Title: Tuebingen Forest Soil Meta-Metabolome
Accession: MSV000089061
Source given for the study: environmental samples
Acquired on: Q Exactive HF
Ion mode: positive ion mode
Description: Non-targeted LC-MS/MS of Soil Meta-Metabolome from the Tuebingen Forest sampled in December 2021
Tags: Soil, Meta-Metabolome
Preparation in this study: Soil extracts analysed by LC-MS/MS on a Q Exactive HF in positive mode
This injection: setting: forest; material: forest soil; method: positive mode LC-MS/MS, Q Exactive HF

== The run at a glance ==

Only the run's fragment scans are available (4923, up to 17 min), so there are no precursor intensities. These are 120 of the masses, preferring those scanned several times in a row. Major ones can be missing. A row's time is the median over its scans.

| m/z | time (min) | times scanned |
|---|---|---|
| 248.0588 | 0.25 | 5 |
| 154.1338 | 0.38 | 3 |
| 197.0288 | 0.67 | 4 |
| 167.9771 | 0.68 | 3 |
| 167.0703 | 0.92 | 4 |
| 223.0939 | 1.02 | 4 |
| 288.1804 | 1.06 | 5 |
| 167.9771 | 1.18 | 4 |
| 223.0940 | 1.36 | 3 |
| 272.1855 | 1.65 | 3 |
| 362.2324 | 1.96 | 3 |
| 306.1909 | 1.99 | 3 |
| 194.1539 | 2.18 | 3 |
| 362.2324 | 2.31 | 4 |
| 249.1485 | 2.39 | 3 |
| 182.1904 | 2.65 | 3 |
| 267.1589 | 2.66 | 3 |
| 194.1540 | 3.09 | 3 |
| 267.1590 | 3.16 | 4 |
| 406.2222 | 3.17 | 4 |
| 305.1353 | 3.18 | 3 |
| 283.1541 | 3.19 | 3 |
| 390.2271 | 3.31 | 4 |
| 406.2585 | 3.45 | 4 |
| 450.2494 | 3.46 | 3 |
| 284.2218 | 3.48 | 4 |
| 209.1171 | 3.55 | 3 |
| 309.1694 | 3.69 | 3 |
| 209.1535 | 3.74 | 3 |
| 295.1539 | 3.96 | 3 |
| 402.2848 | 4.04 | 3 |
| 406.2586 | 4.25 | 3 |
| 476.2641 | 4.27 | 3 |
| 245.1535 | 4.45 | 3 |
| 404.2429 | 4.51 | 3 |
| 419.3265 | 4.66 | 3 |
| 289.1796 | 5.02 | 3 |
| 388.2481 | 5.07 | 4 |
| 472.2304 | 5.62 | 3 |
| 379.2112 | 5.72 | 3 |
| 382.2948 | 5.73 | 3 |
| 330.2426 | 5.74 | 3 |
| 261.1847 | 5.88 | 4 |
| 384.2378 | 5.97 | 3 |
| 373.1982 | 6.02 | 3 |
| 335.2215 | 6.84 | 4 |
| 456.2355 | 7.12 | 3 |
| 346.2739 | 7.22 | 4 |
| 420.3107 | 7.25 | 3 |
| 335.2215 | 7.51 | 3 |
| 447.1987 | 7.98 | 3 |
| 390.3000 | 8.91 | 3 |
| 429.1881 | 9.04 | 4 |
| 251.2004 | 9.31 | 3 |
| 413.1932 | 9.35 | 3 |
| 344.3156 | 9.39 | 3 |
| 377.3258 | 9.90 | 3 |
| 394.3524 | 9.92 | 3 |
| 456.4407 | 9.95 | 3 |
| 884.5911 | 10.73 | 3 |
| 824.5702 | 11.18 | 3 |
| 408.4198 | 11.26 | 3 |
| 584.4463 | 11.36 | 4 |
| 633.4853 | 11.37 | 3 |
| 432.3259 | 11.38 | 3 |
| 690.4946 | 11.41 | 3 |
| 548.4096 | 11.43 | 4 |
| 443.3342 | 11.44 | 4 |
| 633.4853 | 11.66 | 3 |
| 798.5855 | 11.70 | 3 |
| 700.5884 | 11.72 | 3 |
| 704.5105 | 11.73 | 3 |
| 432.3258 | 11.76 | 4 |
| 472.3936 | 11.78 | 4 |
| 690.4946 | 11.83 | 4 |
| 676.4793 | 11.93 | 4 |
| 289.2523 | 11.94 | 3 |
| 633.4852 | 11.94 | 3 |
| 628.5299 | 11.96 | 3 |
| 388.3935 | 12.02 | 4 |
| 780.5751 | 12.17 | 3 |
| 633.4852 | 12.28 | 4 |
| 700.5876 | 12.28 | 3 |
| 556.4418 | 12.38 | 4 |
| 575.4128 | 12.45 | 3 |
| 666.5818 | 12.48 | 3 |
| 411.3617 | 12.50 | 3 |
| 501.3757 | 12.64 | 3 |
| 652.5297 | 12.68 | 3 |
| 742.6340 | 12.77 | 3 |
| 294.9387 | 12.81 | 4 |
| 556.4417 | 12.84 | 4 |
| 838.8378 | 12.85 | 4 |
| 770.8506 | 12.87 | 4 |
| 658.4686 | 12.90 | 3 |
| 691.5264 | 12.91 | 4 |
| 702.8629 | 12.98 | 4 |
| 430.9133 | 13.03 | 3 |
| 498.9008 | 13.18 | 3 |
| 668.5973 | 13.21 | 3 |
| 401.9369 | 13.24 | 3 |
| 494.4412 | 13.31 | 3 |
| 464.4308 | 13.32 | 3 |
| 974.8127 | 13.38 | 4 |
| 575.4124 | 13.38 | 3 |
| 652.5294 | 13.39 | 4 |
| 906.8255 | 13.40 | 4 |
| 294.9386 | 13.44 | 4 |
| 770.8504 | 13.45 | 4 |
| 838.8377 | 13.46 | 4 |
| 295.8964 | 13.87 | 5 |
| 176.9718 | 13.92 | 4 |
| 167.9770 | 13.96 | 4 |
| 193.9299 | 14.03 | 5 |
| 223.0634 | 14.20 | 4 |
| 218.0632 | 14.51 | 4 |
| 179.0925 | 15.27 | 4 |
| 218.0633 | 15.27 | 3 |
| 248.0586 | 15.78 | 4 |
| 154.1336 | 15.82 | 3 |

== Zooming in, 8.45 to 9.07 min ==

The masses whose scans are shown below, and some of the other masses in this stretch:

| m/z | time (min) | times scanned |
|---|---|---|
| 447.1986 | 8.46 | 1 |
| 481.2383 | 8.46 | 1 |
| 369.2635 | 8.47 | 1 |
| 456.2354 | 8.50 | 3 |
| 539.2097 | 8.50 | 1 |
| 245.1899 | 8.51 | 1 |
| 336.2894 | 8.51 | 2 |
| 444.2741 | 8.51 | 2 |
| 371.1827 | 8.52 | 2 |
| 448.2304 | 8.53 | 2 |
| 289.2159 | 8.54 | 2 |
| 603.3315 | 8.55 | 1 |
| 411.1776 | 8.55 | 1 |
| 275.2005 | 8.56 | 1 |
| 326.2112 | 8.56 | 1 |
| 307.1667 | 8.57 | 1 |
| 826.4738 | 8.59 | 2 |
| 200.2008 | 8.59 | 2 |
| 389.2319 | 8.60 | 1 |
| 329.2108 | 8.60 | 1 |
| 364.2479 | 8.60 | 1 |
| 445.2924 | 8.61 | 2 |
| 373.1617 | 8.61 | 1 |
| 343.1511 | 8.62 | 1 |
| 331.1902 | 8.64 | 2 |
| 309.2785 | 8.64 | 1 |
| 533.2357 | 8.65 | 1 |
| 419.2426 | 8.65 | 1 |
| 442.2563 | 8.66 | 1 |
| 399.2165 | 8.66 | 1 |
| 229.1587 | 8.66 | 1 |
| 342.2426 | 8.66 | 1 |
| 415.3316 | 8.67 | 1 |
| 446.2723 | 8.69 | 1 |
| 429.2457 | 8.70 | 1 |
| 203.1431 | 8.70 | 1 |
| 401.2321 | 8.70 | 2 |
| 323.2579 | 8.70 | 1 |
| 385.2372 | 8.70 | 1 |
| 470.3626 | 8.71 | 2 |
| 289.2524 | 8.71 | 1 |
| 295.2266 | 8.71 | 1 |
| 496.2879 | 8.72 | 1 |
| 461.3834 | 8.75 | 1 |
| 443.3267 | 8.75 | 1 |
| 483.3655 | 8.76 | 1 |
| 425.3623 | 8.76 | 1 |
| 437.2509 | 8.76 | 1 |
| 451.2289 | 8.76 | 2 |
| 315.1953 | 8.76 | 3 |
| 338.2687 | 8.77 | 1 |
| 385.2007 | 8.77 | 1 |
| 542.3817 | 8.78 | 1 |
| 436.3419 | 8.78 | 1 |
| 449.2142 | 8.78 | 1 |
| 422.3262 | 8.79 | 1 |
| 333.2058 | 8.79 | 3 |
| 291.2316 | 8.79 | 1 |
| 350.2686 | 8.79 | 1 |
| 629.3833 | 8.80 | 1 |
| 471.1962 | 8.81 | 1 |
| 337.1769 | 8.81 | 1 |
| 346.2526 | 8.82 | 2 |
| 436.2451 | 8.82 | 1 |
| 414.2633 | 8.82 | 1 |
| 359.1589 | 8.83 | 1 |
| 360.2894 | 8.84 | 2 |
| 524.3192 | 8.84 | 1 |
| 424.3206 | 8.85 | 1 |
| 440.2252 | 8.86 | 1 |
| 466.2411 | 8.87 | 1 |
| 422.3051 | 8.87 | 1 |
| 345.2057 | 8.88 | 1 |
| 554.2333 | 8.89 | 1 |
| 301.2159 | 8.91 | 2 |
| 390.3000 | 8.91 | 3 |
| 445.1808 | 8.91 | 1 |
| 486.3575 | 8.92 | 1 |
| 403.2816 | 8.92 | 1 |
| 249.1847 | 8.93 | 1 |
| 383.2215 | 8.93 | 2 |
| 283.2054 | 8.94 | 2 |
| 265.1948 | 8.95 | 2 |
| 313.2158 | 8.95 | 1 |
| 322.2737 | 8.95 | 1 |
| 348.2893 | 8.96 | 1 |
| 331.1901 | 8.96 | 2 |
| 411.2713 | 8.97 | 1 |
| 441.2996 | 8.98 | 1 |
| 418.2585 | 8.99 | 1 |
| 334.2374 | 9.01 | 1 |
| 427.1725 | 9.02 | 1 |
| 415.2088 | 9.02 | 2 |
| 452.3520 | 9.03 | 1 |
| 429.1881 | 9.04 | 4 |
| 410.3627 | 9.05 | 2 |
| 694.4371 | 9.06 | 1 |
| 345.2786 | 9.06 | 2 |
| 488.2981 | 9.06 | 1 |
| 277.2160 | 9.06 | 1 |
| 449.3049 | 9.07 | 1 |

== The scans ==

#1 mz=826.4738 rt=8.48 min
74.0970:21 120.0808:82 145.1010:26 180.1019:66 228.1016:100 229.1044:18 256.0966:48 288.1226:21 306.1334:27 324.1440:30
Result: Small ions: 120.0808 C8H10N+, 74.0970 C4H12N+.

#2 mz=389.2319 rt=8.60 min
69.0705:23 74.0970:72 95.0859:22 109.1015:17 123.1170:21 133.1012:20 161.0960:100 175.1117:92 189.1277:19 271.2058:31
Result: Ion C23H33O5+, likely [M+H]+ of C23H32O5; structure open.
Assigned peaks: 271.2058: C19H27O+; 189.1277: C13H17O+; 175.1117: C12H15O+; 161.0960: C11H13O+; 109.1015: C8H13+; 95.0859: C7H11+; 69.0705: C5H9+

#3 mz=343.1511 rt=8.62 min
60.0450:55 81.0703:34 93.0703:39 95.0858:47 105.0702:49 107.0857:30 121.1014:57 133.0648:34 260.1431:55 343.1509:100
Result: Composition C18H24NaO5+; not identified further. This ion alone may not settle the call.
Assigned peaks: 343.1509: C18H24NaO5+ precursor; 133.0648: C9H9O+; 107.0857: C8H11+; 105.0702: C8H9+; 95.0858: C7H11+; 93.0703: C7H9+; 81.0703: C6H9+

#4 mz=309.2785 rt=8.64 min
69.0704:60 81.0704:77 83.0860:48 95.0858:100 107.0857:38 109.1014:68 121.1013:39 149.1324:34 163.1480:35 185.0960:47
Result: Composition C20H37O2+; not identified further. Class: Fatty Acyls.
Assigned peaks: 163.1480: C12H19+; 149.1324: C11H17+; 109.1014: C8H13+; 107.0857: C8H11+; 95.0858: C7H11+; 83.0860: C6H11+; 81.0704: C6H9+; 69.0704: C5H9+

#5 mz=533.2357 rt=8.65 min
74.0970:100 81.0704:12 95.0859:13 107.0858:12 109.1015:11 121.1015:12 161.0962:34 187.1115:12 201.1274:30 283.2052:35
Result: Small ions: 109.1015 C8H13+, 107.0858 C8H11+, 95.0859 C7H11+, 81.0704 C6H9+, 74.0970 C4H12N+.

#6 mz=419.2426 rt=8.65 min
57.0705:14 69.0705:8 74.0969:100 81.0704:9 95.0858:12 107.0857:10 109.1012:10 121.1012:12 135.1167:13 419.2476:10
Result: Composition C24H35O6+; not identified further. This ion alone may not settle the call. Some main peaks are unassigned, so the spectrum may be mixed.

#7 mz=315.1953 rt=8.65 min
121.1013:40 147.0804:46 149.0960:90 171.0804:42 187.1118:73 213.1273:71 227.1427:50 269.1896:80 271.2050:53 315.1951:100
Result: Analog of 9-hydroxy-1,4a-dimethyl-7-propan-2-yl-2,3,4,9,10,10a-hexahydrophenanthrene-1-carboxylic acid (CC(C)c1ccc2c(c1)C(O)CC1C(C)(C(=O)O)CCCC21C); mass difference -2.0157, -H2. That gives C20H26O3 ([M+H]+). The link is tentative.
Assigned peaks: 315.1951: C20H27O3+ precursor; 269.1896: C19H25O+ (loss of CH2O2); 213.1273: C15H17O+; 187.1118: C13H15O+; 171.0804: C12H11O+; 149.0960: C10H13O+

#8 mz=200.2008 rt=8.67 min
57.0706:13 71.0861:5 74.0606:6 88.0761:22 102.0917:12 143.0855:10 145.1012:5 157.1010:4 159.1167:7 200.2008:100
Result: Ion C12H26NO+, likely [M+H]+ of C12H25NO; structure open. Class: Fatty Acyls.
Candidates for C12H25NO [M+H]+, with the chance of each: Dodecanamide, CCCCCCCCCCCC(N)=O: 38%; N,N-Dimethyldecanamide, CCCCCCCCCC(=O)N(C)C: 6%; other: 56%
Assigned peaks: 200.2008: C12H26NO+ precursor; 102.0917: C5H12NO+ (loss of C7H14); 88.0761: C4H10NO+; 74.0606: C3H8NO+; 71.0861: C5H11+; 57.0706: C4H9+

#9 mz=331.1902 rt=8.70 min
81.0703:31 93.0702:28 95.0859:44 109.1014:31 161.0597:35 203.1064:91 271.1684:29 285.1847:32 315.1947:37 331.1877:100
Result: Mass differences fit CH2O2 to 285.1847. Small ions: 109.1014 C8H13+, 95.0859 C7H11+, 93.0702 C7H9+, 81.0703 C6H9+.

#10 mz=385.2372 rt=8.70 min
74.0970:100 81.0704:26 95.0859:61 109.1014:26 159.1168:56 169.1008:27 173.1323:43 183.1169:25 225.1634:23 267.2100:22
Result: Composition C24H33O4+; not identified further.
Assigned peaks: 225.1634: C17H21+; 183.1169: C14H15+; 169.1008: C13H13+; 109.1014: C8H13+; 95.0859: C7H11+; 81.0704: C6H9+

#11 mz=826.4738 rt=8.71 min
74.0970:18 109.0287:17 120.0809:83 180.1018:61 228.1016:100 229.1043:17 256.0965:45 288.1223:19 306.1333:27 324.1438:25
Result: Small ions: 120.0809 C8H10N+, 109.0287 C6H5O2+, 74.0970 C4H12N+.

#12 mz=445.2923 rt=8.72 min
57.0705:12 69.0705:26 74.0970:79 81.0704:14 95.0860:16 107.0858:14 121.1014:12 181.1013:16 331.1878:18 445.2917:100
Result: Ion C25H42NaO5+, likely [M+Na]+ of C25H42O5; structure open.
Assigned peaks: 445.2917: C25H42NaO5+ precursor; 331.1878: C18H28NaO4+; 181.1013: C14H13+; 107.0858: C8H11+; 95.0860: C7H11+; 81.0704: C6H9+; 69.0705: C5H9+; 57.0705: C4H9+

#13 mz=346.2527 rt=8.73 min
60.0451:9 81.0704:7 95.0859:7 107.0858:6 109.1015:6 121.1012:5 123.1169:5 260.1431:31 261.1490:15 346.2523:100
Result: Small ions: 109.1015 C8H13+, 107.0858 C8H11+, 95.0859 C7H11+, 81.0704 C6H9+.

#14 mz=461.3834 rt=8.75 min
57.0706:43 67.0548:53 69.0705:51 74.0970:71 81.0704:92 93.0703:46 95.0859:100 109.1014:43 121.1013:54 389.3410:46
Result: Ion C26H53O6+, likely [M+H]+ of C26H52O6; structure open.
Candidates for C26H52O6 [M+H]+, with the chance of each: CCCCCCCCCC(O)C(O)CCC(O)C(O)CCCCCCCCCCC(=O)O (in silico): 9%; 2,16,17,21-tetrahydroxyhexacosanoic acid, CCCCCC(O)CCCC(O)C(O)CCCCCCCCCCCCCC(O)C(=O)O: 5%; other: 86%
Assigned peaks: 389.3410: C26H45O2+; 109.1014: C8H13+; 95.0859: C7H11+; 93.0703: C7H9+; 81.0704: C6H9+; 69.0705: C5H9+; 67.0548: C5H7+; 57.0706: C4H9+

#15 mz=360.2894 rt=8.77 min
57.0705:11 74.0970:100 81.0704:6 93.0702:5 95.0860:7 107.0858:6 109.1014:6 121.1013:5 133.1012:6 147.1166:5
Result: Ion formula probably C23H38NO2+.
Assigned peaks: 109.1014: C8H13+; 107.0858: C8H11+; 95.0860: C7H11+; 93.0702: C7H9+; 81.0704: C6H9+; 74.0970: C4H12N+; 57.0705: C4H9+

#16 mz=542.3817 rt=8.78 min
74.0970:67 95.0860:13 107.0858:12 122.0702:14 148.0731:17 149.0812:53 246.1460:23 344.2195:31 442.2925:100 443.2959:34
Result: Small ions: 149.0812 C6H13O4+, 107.0858 C8H11+, 95.0860 C7H11+, 74.0970 C4H12N+. Formula candidates: C26H57NO8P+ 0.21.

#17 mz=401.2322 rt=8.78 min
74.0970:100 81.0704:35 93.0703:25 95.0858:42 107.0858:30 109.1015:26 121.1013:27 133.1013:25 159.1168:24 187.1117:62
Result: Composition C24H33O5+; not identified further.
Assigned peaks: 187.1117: C13H15O+; 109.1015: C8H13+; 107.0858: C8H11+; 95.0858: C7H11+; 93.0703: C7H9+; 81.0704: C6H9+

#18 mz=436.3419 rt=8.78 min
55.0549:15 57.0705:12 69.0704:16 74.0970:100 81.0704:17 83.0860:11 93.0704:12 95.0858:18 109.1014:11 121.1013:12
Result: Composition C26H46NO4+; not identified further.
Assigned peaks: 109.1014: C8H13+; 95.0858: C7H11+; 93.0704: C7H9+; 83.0860: C6H11+; 81.0704: C6H9+; 69.0704: C5H9+; 57.0705: C4H9+; 55.0549: C4H7+

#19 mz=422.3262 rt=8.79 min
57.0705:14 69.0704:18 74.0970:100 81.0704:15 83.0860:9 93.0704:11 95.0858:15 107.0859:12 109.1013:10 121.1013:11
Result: Composition C25H44NO4+; not identified further.
Assigned peaks: 109.1013: C8H13+; 107.0859: C8H11+; 95.0858: C7H11+; 93.0704: C7H9+; 83.0860: C6H11+; 81.0704: C6H9+; 69.0704: C5H9+; 57.0705: C4H9+

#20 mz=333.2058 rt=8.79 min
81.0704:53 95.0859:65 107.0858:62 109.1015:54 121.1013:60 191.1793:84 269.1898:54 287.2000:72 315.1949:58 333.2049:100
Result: Ion C20H29O4+, likely [M+H]+ of C20H28O4; structure open.
Assigned peaks: 333.2049: C20H29O4+ precursor; 287.2000: C19H27O2+ (loss of CH2O2); 269.1898: C19H25O+ (loss of CH2O2 + H2O); 191.1793: C14H23+; 109.1015: C8H13+; 107.0858: C8H11+; 95.0859: C7H11+; 81.0704: C6H9+

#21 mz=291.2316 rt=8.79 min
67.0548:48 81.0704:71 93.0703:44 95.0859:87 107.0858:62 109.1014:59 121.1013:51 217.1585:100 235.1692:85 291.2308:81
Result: Composition C19H31O2+; not identified further.
Assigned peaks: 291.2308: C19H31O2+ precursor; 235.1692: C15H23O2+ (loss of C4H8); 217.1585: C15H21O+ (loss of C4H10O); 109.1014: C8H13+; 107.0858: C8H11+; 95.0859: C7H11+; 93.0703: C7H9+; 81.0704: C6H9+; 67.0548: C5H7+

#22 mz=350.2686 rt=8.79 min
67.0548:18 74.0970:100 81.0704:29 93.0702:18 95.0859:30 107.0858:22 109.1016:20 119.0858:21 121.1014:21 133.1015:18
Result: Composition C21H36NO3+; not identified further.
Assigned peaks: 119.0858: C9H11+; 109.1016: C8H13+; 107.0858: C8H11+; 95.0859: C7H11+; 93.0702: C7H9+; 81.0704: C6H9+; 67.0548: C5H7+

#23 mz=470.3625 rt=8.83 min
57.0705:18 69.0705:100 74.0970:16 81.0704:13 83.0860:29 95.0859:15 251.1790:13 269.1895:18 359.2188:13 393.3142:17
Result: Composition C30H48NO3+; not identified further.
Assigned peaks: 269.1895: C19H25O+; 251.1790: C19H23+; 95.0859: C7H11+; 83.0860: C6H11+; 81.0704: C6H9+; 69.0705: C5H9+; 57.0705: C4H9+

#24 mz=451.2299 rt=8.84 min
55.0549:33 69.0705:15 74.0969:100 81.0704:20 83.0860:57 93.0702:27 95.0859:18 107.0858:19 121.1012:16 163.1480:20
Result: Small ions: 163.1480 C12H19+, 107.0858 C8H11+, 95.0859 C7H11+, 93.0702 C7H9+, 83.0860 C6H11+, 81.0704 C6H9+, 74.0969 C4H12N+, 69.0705 C5H9+.

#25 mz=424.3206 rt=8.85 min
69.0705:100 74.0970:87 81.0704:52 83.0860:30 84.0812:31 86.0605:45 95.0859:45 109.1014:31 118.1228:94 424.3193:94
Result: Small ions: 118.1228 C6H16NO+, 109.1014 C8H13+, 95.0859 C7H11+, 86.0605 C4H8NO+, 84.0812 C5H10N+, 83.0860 C6H11+, 81.0704 C6H9+, 74.0970 C4H12N+.

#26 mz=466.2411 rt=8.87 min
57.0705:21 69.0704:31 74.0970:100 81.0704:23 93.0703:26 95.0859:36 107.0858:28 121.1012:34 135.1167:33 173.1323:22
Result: Small ions: 107.0858 C8H11+, 95.0859 C7H11+, 93.0703 C7H9+, 81.0704 C6H9+, 74.0970 C4H12N+, 69.0704 C5H9+. Formula candidates: C22H37NNaO8+ 0.11.

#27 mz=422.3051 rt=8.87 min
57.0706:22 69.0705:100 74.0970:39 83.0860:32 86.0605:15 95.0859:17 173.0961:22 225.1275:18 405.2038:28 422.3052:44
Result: Ion formula probably C28H40NO2+.
Assigned peaks: 422.3052: C28H40NO2+ precursor; 225.1275: C16H17O+; 173.0961: C12H13O+; 95.0859: C7H11+; 86.0605: C4H8NO+; 83.0860: C6H11+; 74.0970: C4H12N+; 69.0705: C5H9+; 57.0706: C4H9+

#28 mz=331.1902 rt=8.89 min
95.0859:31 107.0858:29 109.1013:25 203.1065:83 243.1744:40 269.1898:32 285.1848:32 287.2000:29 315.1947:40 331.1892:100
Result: Ion C20H27O4+, likely [M+H]+ of C20H26O4; structure open.
Candidates for C20H26O4 [M+H]+, with the chance of each: 15-Hydroxy-7-oxodehydroabietic acid, CC(C)(O)c1ccc2c(c1)C(=O)CC1C(C)(C(=O)O)CCCC21C: 15%; other: 85%
Assigned peaks: 331.1892: C20H27O4+ precursor; 285.1848: C19H25O2+ (loss of CH2O2); 269.1898: C19H25O+ (loss of CH2O3); 243.1744: C17H23O+ (loss of C3H4O3); 203.1065: C13H15O2+; 109.1013: C8H13+; 107.0858: C8H11+; 95.0859: C7H11+

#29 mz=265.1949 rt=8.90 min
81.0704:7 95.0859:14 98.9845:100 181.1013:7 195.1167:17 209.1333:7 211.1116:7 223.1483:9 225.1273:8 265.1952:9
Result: Composition C20H25+; not identified further. A better scan would help confirm this. Some main peaks are unassigned, so the spectrum may be mixed.

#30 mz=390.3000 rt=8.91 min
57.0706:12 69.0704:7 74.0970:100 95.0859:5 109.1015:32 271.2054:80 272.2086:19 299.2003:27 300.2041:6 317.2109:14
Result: Composition C24H40NO3+; not identified further. Class: Prenol lipids.
Assigned peaks: 317.2109: C20H29O3+ (loss of C4H11N); 271.2054: C19H27O+; 109.1015: C8H13+; 95.0859: C7H11+; 69.0704: C5H9+; 57.0706: C4H9+

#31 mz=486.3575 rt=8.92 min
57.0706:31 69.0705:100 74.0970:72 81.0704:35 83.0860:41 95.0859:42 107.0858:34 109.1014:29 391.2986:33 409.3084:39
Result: Composition C30H48NO4+; not identified further.
Assigned peaks: 109.1014: C8H13+; 107.0858: C8H11+; 95.0859: C7H11+; 83.0860: C6H11+; 81.0704: C6H9+; 69.0705: C5H9+; 57.0706: C4H9+

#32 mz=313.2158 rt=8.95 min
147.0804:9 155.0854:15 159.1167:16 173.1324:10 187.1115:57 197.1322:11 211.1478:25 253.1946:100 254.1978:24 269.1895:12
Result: Composition C21H29O2+; not identified further.
Candidates, with the chance of each: COC(=O)C1(C)CCCC2(C)c3ccc(C(C)C)cc3C(O)CC12 as [M+H-H2O]+: 15%; COC1CC2C(C)(C(=O)O)CCCC2(C)c2ccc(C(C)C)cc21 as [M+H-H2O]+: 4%; COC(=O)C12CCCC(C)(C)C1C=Cc1cc(C(C)C)ccc12 as [M+H]+: 4%; other: 77%
Assigned peaks: 269.1895: C19H25O+ (loss of C2H4O); 253.1946: C19H25+ (loss of C2H4O2); 211.1478: C16H19+; 197.1322: C15H17+; 187.1115: C13H15O+; 155.0854: C12H11+

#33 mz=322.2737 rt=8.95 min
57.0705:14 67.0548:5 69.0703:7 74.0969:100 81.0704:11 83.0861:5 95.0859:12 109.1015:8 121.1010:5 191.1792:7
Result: Composition C20H36NO2+; not identified further.
Assigned peaks: 191.1792: C14H23+; 109.1015: C8H13+; 95.0859: C7H11+; 83.0861: C6H11+; 81.0704: C6H9+; 69.0703: C5H9+; 67.0548: C5H7+; 57.0705: C4H9+

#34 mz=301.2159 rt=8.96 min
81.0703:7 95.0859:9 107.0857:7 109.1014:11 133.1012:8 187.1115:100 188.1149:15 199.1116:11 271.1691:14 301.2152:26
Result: Composition C20H29O2+; not identified further. Class: Prenol lipids.
Assigned peaks: 301.2152: C20H29O2+ precursor; 271.1691: C18H23O2+ (loss of C2H6); 199.1116: C14H15O+; 187.1115: C13H15O+; 109.1014: C8H13+; 107.0857: C8H11+; 95.0859: C7H11+; 81.0703: C6H9+

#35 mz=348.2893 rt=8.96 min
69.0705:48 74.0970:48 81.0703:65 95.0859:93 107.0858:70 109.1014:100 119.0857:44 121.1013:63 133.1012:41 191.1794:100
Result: Composition C22H38NO2+; not identified further.
Assigned peaks: 191.1794: C14H23+; 119.0857: C9H11+; 109.1014: C8H13+; 107.0858: C8H11+; 95.0859: C7H11+; 81.0703: C6H9+; 74.0970: C4H12N+; 69.0705: C5H9+

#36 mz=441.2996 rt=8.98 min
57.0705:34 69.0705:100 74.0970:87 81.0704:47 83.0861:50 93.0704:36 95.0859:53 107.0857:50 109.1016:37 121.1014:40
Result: Composition C28H41O4+; not identified further.
Assigned peaks: 109.1016: C8H13+; 107.0857: C8H11+; 95.0859: C7H11+; 93.0704: C7H9+; 83.0861: C6H11+; 81.0704: C6H9+; 69.0705: C5H9+; 57.0705: C4H9+

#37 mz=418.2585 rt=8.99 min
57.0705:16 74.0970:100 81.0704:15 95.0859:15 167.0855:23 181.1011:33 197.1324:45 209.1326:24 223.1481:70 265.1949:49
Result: Composition C24H36NO5+; not identified further.
Assigned peaks: 265.1949: C20H25+; 223.1481: C17H19+; 209.1326: C16H17+; 197.1324: C15H17+; 181.1011: C14H13+; 167.0855: C13H11+; 95.0859: C7H11+; 81.0704: C6H9+; 57.0705: C4H9+

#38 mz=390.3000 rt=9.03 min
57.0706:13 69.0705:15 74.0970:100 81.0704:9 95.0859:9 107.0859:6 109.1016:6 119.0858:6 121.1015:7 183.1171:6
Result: Composition C24H40NO3+; not identified further.
Assigned peaks: 183.1171: C14H15+; 119.0858: C9H11+; 109.1016: C8H13+; 107.0859: C8H11+; 95.0859: C7H11+; 81.0704: C6H9+; 69.0705: C5H9+; 57.0706: C4H9+

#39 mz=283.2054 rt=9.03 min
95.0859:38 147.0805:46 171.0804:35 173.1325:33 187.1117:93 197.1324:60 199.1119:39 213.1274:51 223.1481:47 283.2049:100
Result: Composition C20H27O+; not identified further.
Assigned peaks: 283.2049: C20H27O+ precursor; 223.1481: C17H19+ (loss of C3H8O); 213.1274: C15H17O+ (loss of C5H10); 199.1119: C14H15O+ (loss of C6H12); 197.1324: C15H17+ (loss of C5H10O); 187.1117: C13H15O+ (loss of C7H12); 171.0804: C12H11O+; 95.0859: C7H11+

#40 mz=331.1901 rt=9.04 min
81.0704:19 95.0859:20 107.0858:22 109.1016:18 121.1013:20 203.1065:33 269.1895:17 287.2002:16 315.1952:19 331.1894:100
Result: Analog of 9-hydroxy-1,4a-dimethyl-7-propan-2-yl-2,3,4,9,10,10a-hexahydrophenanthrene-1-carboxylic acid (CC(C)c1ccc2c(c1)C(O)CC1C(C)(C(=O)O)CCCC21C); mass difference +13.9793, +O -H2. Ion C20H27O4+, neutral C20H26O4. Suggests CH2 oxidized to a carbonyl. The link is tentative.
Assigned peaks: 331.1894: C20H27O4+ precursor; 269.1895: C19H25O+ (loss of CH2O3); 203.1065: C13H15O2+; 109.1016: C8H13+; 107.0858: C8H11+; 95.0859: C7H11+; 81.0704: C6H9+

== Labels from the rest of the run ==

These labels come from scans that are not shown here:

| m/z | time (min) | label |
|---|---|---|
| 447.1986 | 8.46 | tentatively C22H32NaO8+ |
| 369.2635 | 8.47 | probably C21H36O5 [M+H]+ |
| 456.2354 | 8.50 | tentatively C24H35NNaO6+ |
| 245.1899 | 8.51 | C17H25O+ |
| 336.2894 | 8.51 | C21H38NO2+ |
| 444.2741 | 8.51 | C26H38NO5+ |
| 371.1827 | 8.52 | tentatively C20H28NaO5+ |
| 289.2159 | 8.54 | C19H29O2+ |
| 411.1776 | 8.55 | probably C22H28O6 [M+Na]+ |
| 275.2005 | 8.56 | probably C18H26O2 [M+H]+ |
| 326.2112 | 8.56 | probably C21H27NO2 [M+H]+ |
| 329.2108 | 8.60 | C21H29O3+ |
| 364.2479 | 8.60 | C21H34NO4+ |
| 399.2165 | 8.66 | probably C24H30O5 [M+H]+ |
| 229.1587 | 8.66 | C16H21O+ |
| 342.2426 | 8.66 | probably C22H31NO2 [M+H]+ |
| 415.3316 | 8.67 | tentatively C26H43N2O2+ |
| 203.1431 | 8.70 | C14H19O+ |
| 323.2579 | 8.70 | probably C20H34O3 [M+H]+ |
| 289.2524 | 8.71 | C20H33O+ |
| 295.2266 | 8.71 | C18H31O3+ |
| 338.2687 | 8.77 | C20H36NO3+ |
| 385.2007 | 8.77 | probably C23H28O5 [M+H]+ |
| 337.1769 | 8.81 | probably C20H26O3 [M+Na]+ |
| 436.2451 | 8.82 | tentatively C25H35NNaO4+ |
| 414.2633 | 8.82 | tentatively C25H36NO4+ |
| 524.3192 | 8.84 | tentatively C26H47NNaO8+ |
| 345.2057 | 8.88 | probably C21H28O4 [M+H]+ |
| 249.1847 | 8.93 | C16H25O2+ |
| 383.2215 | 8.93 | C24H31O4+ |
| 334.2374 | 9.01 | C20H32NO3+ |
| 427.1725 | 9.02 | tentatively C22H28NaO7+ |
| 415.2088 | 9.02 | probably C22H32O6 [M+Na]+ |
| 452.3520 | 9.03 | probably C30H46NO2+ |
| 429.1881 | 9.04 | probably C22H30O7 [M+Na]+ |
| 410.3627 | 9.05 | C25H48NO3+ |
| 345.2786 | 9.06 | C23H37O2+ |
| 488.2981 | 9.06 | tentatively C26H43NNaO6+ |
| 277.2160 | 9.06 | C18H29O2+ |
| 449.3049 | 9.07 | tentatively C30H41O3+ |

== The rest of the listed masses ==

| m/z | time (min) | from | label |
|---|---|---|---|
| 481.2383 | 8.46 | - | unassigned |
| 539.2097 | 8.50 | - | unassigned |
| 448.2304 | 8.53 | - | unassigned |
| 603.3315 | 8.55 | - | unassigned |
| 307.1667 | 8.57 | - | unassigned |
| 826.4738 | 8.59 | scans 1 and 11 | unassigned |
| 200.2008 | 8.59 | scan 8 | probably C12H25NO [M+H]+ |
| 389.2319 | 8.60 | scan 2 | probably C23H32O5 [M+H]+ |
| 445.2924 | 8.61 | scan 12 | probably C25H42O5 [M+Na]+ |
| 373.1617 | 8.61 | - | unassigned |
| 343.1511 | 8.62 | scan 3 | probably C18H24NaO5+ |
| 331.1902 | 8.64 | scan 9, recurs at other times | unassigned (perhaps background, or a peak's tail) |
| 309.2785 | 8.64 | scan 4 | C20H37O2+ |
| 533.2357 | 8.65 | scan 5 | unassigned |
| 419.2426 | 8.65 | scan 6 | probably C24H35O6+ (the spectrum may be mixed) |
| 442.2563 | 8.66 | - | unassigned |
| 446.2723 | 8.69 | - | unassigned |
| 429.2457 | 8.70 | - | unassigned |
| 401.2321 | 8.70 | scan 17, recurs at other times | C24H33O5+ (perhaps background, or a peak's tail) |
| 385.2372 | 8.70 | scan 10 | C24H33O4+ |
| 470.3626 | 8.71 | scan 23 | C30H48NO3+ |
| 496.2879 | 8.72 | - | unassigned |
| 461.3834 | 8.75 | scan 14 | probably C26H52O6 [M+H]+ |
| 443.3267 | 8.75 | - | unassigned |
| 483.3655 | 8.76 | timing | probably [M+Na]+ of the molecule that gives 461.3834 (C26H52O6) |
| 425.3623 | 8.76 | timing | probably [M+H-2H2O]+ of the molecule that gives 461.3834 (C26H52O6) |
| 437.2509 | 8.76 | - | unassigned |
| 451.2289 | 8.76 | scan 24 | unassigned |
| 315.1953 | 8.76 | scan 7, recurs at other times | probably C20H26O3 [M+H]+ (perhaps background, or a peak's tail) |
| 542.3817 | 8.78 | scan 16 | unassigned |
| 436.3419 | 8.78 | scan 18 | C26H46NO4+ |
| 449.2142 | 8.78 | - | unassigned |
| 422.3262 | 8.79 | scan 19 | C25H44NO4+ |
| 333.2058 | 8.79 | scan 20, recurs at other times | probably C20H28O4 [M+H]+ (perhaps background, or a peak's tail) |
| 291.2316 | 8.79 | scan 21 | C19H31O2+ |
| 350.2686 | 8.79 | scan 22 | C21H36NO3+ |
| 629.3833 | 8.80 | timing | probably [2M+H]+ of the molecule that gives 337.1769 (C20H26O3) |
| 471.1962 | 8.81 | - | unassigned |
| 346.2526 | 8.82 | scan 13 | unassigned |
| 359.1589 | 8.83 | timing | probably [M+2Na-H]+ of the molecule that gives 337.1769 (C20H26O3) |
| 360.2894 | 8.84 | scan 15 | tentatively C23H38NO2+ |
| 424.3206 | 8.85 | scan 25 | unassigned |
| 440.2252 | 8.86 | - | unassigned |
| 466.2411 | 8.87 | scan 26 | unassigned |
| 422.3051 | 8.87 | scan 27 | tentatively C28H40NO2+ |
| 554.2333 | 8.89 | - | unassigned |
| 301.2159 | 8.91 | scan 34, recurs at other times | C20H29O2+ (perhaps background, or a peak's tail) |
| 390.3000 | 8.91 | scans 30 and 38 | C24H40NO3+ |
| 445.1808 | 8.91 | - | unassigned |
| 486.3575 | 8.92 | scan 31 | C30H48NO4+ |
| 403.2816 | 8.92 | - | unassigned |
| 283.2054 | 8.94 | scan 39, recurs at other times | C20H27O+ (perhaps background, or a peak's tail) |
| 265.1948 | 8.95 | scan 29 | probably C20H25+ (the spectrum may be mixed) |
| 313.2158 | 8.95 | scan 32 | C21H29O2+ |
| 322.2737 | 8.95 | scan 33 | C20H36NO2+ |
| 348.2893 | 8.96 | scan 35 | C22H38NO2+ |
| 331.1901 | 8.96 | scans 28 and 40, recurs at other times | probably C20H26O4 [M+H]+ (perhaps background, or a peak's tail) |
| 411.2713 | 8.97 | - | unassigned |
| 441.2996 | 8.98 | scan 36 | C28H41O4+ |
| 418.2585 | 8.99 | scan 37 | C24H36NO5+ |
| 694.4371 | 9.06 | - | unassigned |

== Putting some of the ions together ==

- At 8.75 min, 3 masses probably come from one molecule, C26H52O6: 461.3834 [M+H]+, 483.3655 [M+Na]+ and 425.3623 [M+H-2H2O]+.
- At 8.81 min, 3 masses probably come from one molecule, C20H26O3: 337.1769 [M+Na]+, 359.1589 [M+2Na-H]+ and 629.3833 [2M+H]+.